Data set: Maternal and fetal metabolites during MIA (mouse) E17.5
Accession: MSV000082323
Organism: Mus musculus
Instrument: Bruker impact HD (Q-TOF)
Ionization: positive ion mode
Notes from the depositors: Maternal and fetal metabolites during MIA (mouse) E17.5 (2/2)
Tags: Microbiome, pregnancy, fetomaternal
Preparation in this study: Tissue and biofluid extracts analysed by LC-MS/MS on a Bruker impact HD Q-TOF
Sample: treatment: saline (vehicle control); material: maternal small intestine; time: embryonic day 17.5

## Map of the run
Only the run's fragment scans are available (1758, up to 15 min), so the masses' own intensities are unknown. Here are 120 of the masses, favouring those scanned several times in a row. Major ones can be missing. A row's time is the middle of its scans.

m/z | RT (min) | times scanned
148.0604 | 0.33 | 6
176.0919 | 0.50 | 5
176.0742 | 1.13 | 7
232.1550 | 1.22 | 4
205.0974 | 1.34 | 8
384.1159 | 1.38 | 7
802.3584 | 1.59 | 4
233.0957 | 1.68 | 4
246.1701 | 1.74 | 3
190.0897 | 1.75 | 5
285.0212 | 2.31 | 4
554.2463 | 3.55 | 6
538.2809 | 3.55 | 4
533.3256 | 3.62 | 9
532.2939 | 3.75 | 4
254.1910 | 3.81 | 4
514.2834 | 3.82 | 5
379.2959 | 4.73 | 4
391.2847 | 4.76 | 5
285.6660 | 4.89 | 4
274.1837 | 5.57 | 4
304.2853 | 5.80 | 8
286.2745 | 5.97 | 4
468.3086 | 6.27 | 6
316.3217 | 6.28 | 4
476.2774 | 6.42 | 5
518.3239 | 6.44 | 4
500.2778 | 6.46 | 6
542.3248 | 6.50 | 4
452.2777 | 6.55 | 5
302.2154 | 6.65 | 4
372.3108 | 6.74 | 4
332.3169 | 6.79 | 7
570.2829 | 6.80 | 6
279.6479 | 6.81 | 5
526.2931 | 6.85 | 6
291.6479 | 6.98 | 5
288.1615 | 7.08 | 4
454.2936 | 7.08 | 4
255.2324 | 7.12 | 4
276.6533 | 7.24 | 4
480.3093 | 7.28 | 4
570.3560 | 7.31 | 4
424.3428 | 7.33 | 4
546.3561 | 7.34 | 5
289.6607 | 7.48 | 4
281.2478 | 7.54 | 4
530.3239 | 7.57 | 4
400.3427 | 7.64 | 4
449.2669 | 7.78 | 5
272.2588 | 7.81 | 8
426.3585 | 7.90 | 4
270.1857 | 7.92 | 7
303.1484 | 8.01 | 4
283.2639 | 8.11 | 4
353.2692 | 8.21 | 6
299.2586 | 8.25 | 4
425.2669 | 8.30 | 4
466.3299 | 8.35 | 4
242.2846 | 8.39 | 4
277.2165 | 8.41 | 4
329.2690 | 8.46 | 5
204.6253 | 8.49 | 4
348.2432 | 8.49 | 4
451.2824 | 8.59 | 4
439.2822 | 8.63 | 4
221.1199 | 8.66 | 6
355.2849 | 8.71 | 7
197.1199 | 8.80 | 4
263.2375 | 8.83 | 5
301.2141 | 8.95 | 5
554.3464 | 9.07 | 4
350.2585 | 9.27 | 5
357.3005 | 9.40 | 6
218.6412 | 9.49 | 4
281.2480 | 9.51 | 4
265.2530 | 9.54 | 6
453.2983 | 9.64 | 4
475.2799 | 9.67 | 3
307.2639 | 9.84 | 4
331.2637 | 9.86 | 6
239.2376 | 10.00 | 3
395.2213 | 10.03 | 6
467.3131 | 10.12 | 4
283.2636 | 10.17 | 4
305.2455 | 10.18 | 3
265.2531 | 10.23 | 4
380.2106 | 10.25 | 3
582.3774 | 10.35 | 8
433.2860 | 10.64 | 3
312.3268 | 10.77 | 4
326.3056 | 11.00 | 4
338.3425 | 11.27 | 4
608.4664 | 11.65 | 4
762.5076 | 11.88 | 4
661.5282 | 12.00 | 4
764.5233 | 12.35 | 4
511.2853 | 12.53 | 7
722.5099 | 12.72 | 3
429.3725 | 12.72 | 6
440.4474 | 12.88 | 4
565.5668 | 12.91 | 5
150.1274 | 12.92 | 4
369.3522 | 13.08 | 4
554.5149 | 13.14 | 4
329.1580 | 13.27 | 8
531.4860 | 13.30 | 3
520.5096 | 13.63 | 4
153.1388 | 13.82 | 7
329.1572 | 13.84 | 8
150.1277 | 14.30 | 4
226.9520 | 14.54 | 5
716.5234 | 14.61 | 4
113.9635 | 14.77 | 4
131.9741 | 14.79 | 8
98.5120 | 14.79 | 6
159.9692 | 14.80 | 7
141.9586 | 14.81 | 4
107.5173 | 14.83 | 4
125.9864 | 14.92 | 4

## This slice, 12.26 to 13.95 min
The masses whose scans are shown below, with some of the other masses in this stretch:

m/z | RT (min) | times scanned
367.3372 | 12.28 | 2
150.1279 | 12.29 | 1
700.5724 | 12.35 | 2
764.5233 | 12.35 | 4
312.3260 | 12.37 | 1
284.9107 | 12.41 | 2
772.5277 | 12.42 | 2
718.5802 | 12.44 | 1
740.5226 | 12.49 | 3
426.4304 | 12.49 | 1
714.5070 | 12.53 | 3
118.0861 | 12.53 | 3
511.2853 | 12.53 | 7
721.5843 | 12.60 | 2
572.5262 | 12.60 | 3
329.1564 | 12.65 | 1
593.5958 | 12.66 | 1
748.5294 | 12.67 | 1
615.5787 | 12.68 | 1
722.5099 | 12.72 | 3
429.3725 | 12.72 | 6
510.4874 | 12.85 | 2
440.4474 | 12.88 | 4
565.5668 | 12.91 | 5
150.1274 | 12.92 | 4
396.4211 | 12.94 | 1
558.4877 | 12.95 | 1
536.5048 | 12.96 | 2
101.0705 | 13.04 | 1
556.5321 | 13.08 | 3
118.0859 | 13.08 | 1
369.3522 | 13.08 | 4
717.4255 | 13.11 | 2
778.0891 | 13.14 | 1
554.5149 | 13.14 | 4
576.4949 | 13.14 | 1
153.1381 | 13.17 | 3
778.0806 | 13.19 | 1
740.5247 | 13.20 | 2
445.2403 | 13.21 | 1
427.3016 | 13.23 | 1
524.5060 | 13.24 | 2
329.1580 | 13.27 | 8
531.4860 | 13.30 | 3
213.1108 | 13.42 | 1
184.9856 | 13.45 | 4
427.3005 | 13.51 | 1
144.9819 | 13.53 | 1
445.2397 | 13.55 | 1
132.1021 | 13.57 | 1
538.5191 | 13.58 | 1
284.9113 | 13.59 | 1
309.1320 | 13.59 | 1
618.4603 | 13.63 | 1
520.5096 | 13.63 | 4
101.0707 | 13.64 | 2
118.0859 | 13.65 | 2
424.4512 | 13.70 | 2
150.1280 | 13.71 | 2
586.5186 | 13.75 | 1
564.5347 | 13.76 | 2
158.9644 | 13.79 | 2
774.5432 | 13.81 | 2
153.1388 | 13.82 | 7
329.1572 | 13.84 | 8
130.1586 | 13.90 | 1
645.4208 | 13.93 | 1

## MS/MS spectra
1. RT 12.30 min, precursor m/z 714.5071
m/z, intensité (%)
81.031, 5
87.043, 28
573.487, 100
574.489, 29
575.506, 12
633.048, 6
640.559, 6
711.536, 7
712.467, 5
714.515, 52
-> Level 3: PE 34:3 | C39H72NO8P | [M+H]+.
Peak assignments: 87.043 = C4H7O2+ | 573.487 = C37H65O4+ loss of C2H8NO4P | 714.515 = precursor

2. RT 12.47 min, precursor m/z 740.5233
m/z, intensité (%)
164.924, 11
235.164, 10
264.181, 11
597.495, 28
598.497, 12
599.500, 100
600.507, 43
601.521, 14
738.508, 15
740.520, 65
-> Composition C41H75NO8P+; not identified further.

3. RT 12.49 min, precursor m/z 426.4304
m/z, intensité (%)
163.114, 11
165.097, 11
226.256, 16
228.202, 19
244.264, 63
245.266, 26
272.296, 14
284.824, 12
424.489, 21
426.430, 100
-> Best ion formula, uncertain: C27H56NO2+.

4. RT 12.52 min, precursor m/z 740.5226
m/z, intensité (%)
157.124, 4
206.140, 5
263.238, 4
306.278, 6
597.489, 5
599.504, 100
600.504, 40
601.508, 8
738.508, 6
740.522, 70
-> PE 36:4, C41H74NO8P, [M+H]+; phosphatidylethanolamine by its class-specific fragments.
Peak assignments: 306.278 = C20H36NO+ | 597.489 = C39H65O4+ | 599.504 = C39H67O4+ loss of C2H8NO4P | 740.522 = precursor

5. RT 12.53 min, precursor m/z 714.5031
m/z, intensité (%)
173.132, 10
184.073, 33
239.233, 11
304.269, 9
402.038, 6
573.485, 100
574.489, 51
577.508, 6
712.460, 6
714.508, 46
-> Precursor loses C2H8NO4P to 573.485. Fragments with one fitting formula: 173.132 C13H17+. No confident formula. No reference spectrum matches.

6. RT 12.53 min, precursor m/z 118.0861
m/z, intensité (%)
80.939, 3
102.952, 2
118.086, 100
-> Best ion formula, uncertain: C5H12NO2+. This scan alone may not settle the call.

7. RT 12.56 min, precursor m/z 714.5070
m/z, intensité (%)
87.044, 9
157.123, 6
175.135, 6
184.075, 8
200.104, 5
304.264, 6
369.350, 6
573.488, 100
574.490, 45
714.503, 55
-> Composition C39H73NO8P+; not identified further. Class: Glycerophospholipids.
Peak assignments: 87.044 = C4H7O2+ | 157.123 = C9H17O2+ | 184.075 = C12H10NO+ | 200.104 = C6H19NO4P+ | 573.488 = C37H65O4+ loss of C2H8NO4P | 714.503 = precursor

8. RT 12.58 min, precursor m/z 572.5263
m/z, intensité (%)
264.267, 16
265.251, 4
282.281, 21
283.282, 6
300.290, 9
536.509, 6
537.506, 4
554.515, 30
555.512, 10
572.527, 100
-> Composition C34H70NO5+; not identified further. This scan alone may not settle the call.

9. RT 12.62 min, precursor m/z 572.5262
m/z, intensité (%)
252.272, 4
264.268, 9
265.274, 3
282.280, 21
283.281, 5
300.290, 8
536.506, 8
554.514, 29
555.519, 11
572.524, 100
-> C34H70NO5+; most likely C34H69NO5 as [M+H]+. No structure assigned.
Peak assignments: 264.268 = C18H34N+ | 282.280 = C18H36NO+ | 300.290 = C18H38NO2+ | 554.514 = C34H68NO4+ loss of H2O | 572.524 = precursor

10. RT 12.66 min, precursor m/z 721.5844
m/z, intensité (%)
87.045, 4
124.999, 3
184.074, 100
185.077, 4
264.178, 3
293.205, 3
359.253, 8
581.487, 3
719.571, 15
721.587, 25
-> C39H82N2O7P+; most likely C39H81N2O7P as [M+H]+. No structure assigned.
Peak assignments: 184.074 = C5H15NO4P+ | 721.587 = precursor

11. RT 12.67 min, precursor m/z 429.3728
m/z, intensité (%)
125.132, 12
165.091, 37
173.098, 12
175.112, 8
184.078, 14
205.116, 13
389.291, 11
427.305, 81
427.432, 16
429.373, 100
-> Best ion formula, uncertain: C29H49O2+.

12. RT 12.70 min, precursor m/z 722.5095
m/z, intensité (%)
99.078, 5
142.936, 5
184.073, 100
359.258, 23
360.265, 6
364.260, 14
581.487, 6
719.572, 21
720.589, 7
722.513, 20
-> Composition C41H73NO7P+; not identified further. Class: Glycerophospholipids.
Peak assignments: 184.073 = C5H15NO4P+ | 359.258 = C23H35O3+ | 364.260 = C18H39NO4P+ | 722.513 = precursor

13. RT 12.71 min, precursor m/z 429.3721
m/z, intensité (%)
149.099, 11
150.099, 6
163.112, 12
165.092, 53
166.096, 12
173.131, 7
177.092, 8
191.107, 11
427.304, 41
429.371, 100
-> Best ion formula, uncertain: C29H49O2+.

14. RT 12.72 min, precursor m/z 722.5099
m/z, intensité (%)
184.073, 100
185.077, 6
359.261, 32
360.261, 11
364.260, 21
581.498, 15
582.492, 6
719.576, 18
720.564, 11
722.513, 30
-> Composition C41H73NO7P+; not identified further. Class: Glycerophospholipids.
Peak assignments: 184.073 = C5H15NO4P+ | 359.261 = C26H33N+• | 364.260 = C18H39NO4P+ | 722.513 = precursor

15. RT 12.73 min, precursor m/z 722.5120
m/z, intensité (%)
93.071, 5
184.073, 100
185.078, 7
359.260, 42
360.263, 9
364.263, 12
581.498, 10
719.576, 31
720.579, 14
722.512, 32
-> Composition C41H73NO7P+; not identified further. Class: Glycerophospholipids.
Peak assignments: 184.073 = C5H15NO4P+ | 359.260 = C26H33N+• | 364.263 = C25H34NO+ | 722.512 = precursor

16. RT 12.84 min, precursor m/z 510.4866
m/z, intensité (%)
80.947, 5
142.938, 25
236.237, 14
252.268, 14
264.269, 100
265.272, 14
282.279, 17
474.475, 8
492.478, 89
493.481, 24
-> Lipid: Cer 18:1;O2/14:0 (C32H63NO3, [M+H]+).
Peak assignments: 236.237 = C16H30N+ | 252.268 = C17H34N+ | 264.269 = C18H34N+ | 282.279 = C18H36NO+ | 492.478 = C32H62NO2+ loss of H2O

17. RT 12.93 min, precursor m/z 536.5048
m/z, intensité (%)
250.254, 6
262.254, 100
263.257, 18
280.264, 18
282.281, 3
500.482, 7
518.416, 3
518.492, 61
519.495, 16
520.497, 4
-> C34H66NO3+; most likely C34H65NO3 as [M+H]+. No structure assigned. Class: Sphingolipids.
Peak assignments: 262.254 = C18H32N+ | 280.264 = C18H34NO+ | 500.482 = C34H62NO+ loss of 2 H2O | 518.492 = C34H64NO2+ loss of H2O

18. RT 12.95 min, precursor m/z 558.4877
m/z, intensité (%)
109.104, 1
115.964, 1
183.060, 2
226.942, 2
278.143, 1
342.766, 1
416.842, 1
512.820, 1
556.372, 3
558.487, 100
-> Comes out with scan 17, and together they fit one molecule, C34H65NO3, as [M+H]+ there and [M+Na]+ here. So this ion is probably C34H65NNaO3+.

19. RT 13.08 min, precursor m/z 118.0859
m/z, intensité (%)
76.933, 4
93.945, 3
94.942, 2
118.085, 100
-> Best ion formula, uncertain: C5H12NO2+. This scan alone may not settle the call.

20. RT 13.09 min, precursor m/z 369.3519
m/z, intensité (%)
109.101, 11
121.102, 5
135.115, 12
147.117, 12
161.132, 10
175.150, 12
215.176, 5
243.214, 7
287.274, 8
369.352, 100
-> Composition C27H45+; not identified further. This scan alone may not settle the call.

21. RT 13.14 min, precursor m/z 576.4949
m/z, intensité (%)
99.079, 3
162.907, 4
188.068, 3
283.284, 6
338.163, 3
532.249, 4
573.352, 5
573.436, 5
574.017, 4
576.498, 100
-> Composition C34H67NNaO4+; not identified further. Another ion of the same compound would help confirm this.

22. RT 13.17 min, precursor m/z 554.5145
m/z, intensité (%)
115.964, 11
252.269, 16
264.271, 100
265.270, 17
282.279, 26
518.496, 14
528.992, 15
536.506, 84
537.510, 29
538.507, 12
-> Composition C34H68NO4+; not identified further.

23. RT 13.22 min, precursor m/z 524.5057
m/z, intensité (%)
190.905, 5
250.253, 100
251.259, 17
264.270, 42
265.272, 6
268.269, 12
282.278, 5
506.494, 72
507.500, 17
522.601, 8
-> Fragments are those of a ceramide. Mass fits Cer 33:1;O2, C33H65NO3, as [M+H]+. Sum composition; the individual chains are not resolved.
Peak assignments: 250.253 = C17H32N+ | 282.278 = C18H36NO+ | 506.494 = C33H64NO2+ loss of H2O

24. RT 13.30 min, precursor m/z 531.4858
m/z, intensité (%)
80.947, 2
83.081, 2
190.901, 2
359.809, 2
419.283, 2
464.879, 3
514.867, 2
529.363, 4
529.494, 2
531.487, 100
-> Best ion formula, uncertain: C32H64N2NaO2+. Another ion of the same compound would help confirm this.

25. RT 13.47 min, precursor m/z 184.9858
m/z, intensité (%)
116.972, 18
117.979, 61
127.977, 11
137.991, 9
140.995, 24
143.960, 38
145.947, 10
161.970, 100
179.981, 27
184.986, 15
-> Reads as inorganic or metal-containing ion.

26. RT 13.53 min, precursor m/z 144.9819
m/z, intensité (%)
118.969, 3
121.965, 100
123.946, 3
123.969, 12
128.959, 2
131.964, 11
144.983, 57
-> Reads as inorganic or metal-containing ion. This scan alone may not settle the call.

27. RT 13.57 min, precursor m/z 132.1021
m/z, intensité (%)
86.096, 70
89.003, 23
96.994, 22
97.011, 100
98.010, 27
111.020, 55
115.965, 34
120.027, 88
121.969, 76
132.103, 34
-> C6H14NO2+; most likely C6H13NO2 as [M+H]+. No structure assigned. Some main peaks are unassigned, so the spectrum may be mixed.

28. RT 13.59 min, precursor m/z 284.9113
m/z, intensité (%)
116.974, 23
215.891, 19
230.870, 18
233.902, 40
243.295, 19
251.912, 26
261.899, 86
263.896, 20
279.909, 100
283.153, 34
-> Reads as inorganic or metal-containing ion.

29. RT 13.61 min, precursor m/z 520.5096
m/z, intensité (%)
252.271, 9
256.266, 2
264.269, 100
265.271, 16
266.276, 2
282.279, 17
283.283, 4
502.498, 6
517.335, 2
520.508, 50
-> Composition C34H66NO2+; not identified further. Class: Sphingolipids.
Peak assignments: 264.269 = C18H34N+ | 282.279 = C18H36NO+ | 502.498 = C34H64NO+ loss of H2O | 520.508 = precursor

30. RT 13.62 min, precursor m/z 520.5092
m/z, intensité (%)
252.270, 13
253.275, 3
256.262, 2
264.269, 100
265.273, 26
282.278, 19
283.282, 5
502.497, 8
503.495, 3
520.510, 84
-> Composition C34H66NO2+; not identified further. Class: Sphingolipids.
Peak assignments: 264.269 = C18H34N+ | 282.278 = C18H36NO+ | 502.497 = C34H64NO+ loss of H2O | 520.510 = precursor

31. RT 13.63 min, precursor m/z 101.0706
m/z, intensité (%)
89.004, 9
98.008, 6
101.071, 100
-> Best ion formula, uncertain: C4H9N2O+. This scan alone may not settle the call.

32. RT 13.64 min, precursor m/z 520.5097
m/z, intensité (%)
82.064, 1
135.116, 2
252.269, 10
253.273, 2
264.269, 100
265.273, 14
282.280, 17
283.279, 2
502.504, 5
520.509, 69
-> Composition C34H66NO2+; not identified further. Class: Sphingolipids.
Peak assignments: 252.269 = C17H34N+ | 264.269 = C18H34N+ | 282.280 = C18H36NO+ | 520.509 = precursor

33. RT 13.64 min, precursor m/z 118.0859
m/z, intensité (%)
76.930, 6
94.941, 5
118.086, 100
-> Best ion formula, uncertain: C5H12NO2+. This scan alone may not settle the call.

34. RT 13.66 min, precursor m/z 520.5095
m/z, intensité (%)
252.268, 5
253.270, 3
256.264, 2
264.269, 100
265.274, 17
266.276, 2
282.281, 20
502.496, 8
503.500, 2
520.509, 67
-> Fragments are those of a ceramide. Mass fits Cer 18:1;O2/16:0, C34H67NO3, as [M+H-H2O]+.
Peak assignments: 252.268 = C17H34N+ | 264.269 = C18H34N+ | 520.509 = precursor

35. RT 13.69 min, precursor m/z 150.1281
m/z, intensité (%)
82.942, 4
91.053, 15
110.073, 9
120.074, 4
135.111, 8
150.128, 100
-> Best ion formula, uncertain: C10H16N+. This scan alone may not settle the call.

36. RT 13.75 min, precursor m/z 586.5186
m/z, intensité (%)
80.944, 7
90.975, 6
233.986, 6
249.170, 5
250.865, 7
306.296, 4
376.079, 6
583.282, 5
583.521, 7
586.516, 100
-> Composition C36H69NNaO3+; not identified further. Another ion of the same compound would help confirm this.

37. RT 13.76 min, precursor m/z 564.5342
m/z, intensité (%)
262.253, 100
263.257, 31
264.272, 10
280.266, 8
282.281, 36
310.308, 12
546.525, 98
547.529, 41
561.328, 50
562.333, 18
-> Tentatively the lipid Cer 36:2;O2 (C36H69NO3, [M+H]+). This spectrum alone may not be enough to confirm it.
Peak assignments: 262.253 = C18H32N+ | 546.525 = C36H68NO2+ loss of H2O

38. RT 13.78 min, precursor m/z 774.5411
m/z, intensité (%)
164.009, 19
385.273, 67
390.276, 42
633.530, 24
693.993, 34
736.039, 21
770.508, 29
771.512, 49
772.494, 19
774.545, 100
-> Best ion formula, uncertain: C45H77NO7P+. This scan alone may not settle the call.

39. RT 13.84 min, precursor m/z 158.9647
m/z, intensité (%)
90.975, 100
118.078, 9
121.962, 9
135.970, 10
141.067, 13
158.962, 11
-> Reads as salt cluster ion. This scan alone may not settle the call.

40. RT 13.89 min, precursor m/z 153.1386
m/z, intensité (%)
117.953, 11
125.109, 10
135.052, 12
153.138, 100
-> Best ion formula, uncertain: C9H17N2+.

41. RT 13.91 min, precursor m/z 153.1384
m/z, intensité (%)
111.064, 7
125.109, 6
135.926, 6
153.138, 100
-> Best ion formula, uncertain: C9H17N2+. This scan alone may not settle the call.

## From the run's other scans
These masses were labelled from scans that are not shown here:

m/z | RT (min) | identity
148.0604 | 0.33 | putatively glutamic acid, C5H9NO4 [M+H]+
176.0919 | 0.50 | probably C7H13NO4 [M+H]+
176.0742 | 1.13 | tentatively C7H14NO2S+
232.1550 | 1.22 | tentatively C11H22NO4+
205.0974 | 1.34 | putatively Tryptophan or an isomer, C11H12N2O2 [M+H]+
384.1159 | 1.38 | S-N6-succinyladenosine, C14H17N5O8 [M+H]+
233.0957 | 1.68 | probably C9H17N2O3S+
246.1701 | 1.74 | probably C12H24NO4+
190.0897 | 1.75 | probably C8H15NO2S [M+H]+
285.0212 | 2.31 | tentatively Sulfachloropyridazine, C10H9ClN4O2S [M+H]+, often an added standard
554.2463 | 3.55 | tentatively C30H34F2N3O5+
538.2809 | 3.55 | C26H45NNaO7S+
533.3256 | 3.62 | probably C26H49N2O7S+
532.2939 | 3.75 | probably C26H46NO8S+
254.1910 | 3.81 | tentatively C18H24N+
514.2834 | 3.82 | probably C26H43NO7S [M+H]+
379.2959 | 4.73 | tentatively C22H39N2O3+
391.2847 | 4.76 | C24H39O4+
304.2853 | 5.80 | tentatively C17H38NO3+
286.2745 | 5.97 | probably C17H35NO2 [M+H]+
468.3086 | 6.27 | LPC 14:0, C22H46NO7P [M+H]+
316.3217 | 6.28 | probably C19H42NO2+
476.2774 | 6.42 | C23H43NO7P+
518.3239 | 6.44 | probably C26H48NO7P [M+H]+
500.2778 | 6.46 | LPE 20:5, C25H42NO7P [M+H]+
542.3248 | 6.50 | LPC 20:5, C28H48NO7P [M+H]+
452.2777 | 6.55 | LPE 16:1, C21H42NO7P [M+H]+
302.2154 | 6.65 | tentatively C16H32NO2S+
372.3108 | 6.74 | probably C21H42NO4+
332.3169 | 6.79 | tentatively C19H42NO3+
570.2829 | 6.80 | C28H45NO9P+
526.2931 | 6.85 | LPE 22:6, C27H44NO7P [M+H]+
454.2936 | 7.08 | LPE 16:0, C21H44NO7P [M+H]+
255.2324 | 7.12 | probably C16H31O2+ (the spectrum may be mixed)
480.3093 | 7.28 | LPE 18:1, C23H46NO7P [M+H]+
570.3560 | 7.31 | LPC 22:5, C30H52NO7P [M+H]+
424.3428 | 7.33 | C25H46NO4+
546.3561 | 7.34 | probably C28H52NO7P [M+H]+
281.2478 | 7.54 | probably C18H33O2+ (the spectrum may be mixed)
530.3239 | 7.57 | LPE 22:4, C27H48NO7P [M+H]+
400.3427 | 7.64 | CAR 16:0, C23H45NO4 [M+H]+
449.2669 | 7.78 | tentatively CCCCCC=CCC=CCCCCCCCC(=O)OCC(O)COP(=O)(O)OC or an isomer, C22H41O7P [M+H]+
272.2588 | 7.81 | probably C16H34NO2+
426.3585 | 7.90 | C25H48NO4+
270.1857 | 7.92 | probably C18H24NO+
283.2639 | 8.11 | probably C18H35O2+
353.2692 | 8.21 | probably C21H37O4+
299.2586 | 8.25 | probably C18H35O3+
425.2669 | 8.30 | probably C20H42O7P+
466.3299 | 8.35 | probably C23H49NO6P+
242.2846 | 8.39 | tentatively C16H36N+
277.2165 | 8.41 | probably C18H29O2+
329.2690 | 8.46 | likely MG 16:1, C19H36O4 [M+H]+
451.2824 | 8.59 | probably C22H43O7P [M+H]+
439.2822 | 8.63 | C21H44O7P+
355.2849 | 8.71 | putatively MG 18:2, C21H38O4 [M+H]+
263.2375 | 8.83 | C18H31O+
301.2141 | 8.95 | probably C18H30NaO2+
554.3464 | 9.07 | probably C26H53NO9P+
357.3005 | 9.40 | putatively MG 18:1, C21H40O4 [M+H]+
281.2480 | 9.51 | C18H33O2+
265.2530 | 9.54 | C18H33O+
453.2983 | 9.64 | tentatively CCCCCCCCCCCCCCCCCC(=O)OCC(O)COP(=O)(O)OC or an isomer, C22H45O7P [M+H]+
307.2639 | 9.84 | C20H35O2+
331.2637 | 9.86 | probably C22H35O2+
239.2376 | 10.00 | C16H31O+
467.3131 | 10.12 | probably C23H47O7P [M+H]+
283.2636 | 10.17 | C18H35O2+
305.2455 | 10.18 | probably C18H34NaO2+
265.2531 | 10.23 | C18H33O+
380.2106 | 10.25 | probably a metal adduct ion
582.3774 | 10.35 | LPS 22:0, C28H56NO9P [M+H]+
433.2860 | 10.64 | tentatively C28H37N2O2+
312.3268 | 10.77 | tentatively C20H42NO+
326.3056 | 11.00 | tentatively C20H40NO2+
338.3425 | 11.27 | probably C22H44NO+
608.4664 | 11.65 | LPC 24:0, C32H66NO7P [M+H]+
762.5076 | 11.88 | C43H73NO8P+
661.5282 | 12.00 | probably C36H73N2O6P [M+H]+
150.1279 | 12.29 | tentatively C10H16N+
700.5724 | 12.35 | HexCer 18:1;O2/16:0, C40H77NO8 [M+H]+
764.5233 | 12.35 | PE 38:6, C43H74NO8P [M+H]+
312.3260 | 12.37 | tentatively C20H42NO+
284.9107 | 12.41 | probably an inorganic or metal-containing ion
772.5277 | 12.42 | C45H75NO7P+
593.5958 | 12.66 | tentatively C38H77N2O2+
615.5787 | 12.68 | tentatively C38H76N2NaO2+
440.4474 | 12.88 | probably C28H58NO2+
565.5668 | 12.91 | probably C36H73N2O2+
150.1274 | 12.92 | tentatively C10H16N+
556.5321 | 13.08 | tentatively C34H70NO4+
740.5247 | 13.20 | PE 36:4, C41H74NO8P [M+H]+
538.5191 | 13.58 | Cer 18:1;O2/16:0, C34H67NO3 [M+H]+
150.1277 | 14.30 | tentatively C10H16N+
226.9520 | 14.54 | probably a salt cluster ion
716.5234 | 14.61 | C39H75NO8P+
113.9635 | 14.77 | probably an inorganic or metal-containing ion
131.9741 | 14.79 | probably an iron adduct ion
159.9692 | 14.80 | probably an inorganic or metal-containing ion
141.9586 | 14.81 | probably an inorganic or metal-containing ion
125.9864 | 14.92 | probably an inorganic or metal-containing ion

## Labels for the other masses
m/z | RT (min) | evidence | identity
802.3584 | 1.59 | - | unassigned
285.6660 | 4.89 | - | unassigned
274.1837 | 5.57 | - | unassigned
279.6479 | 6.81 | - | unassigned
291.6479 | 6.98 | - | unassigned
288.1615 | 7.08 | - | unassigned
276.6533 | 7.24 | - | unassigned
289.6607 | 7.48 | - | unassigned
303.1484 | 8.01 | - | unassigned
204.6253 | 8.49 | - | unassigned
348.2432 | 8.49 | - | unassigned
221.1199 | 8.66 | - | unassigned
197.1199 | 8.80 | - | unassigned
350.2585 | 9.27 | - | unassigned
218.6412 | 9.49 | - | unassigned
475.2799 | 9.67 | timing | probably [M+Na]+ of the molecule that gives 453.2983 (tentatively CCCCCCCCCCCCCCCCCC(=O)OCC(O)COP(=O)(O)OC or an isomer)
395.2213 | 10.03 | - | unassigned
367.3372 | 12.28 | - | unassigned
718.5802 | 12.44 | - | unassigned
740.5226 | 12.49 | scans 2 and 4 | PE 36:4, C41H74NO8P [M+H]+
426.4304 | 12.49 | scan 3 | tentatively C27H56NO2+
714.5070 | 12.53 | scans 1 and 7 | PE 34:3, C39H72NO8P [M+H]+
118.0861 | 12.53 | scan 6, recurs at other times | tentatively C5H12NO2+ (perhaps background, or a peak's tail)
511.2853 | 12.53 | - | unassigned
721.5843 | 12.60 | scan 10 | probably C39H81N2O7P [M+H]+
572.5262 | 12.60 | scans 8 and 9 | probably C34H69NO5 [M+H]+
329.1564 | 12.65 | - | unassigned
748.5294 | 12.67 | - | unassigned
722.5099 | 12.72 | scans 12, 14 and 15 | C41H73NO7P+
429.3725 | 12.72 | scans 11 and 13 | tentatively C29H49O2+
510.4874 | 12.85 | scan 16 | Cer 18:1;O2/14:0, C32H63NO3 [M+H]+
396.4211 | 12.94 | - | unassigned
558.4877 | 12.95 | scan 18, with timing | probably [M+Na]+ of the molecule that gives 536.5048 (C34H65NO3)
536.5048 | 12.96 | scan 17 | probably C34H65NO3 [M+H]+
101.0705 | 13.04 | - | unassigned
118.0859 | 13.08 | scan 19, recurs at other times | tentatively C5H12NO2+ (perhaps background, or a peak's tail)
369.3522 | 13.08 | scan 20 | probably C27H45+
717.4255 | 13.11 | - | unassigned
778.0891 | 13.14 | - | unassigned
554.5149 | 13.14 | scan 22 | probably C34H68NO4+
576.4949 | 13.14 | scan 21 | probably C34H67NNaO4+
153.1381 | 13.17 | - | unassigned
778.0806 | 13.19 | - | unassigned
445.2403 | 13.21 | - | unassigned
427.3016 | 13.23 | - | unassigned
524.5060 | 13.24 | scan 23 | Cer 33:1;O2, C33H65NO3 [M+H]+
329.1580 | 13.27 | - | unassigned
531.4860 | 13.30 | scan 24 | tentatively C32H64N2NaO2+
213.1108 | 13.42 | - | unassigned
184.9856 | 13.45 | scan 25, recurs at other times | probably an inorganic or metal-containing ion (perhaps background, or a peak's tail)
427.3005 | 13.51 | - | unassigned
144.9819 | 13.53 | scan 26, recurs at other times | probably an inorganic or metal-containing ion (perhaps background, or a peak's tail)
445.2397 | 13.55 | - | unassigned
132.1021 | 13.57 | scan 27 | probably C6H13NO2 [M+H]+ (the spectrum may be mixed)
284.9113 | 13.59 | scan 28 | probably an inorganic or metal-containing ion
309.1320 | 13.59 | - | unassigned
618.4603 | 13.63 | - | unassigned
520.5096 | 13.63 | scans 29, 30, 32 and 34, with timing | probably [M+H-H2O]+ of the molecule that gives 538.5191 (Cer 18:1;O2/16:0)
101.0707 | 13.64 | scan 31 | tentatively C4H9N2O+
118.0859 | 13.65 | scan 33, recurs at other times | tentatively C5H12NO2+ (perhaps background, or a peak's tail)
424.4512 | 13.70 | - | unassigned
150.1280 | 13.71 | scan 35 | tentatively C10H16N+
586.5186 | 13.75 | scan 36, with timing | probably [M+Na]+ of the molecule that gives 564.5347 (tentatively Cer 36:2;O2)
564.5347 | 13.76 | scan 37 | tentatively Cer 36:2;O2, C36H69NO3 [M+H]+
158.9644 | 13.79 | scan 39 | probably a salt cluster ion
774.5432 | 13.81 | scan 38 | tentatively C45H77NO7P+
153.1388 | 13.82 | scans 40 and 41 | tentatively C9H17N2+
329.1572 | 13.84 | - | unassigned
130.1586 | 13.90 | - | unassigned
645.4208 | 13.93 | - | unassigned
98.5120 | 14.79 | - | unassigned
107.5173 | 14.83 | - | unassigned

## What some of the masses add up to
- At 9.64 min, 2 masses probably come from one molecule, tentatively CCCCCCCCCCCCCCCCCC(=O)OCC(O)COP(=O)(O)OC or an isomer (C22H45O7P): 453.2983 [M+H]+ and 475.2799 [M+Na]+.
- At 12.96 min, 2 masses probably come from one molecule, C34H65NO3: 536.5048 [M+H]+ and 558.4877 [M+Na]+.
- At 13.58 min, 2 masses probably come from one molecule, Cer 18:1;O2/16:0 (C34H67NO3): 538.5191 [M+H]+ and 520.5096 [M+H-H2O]+.
- At 13.76 min, 2 masses probably come from one molecule, tentatively Cer 36:2;O2 (C36H69NO3): 564.5347 [M+H]+ and 586.5186 [M+Na]+.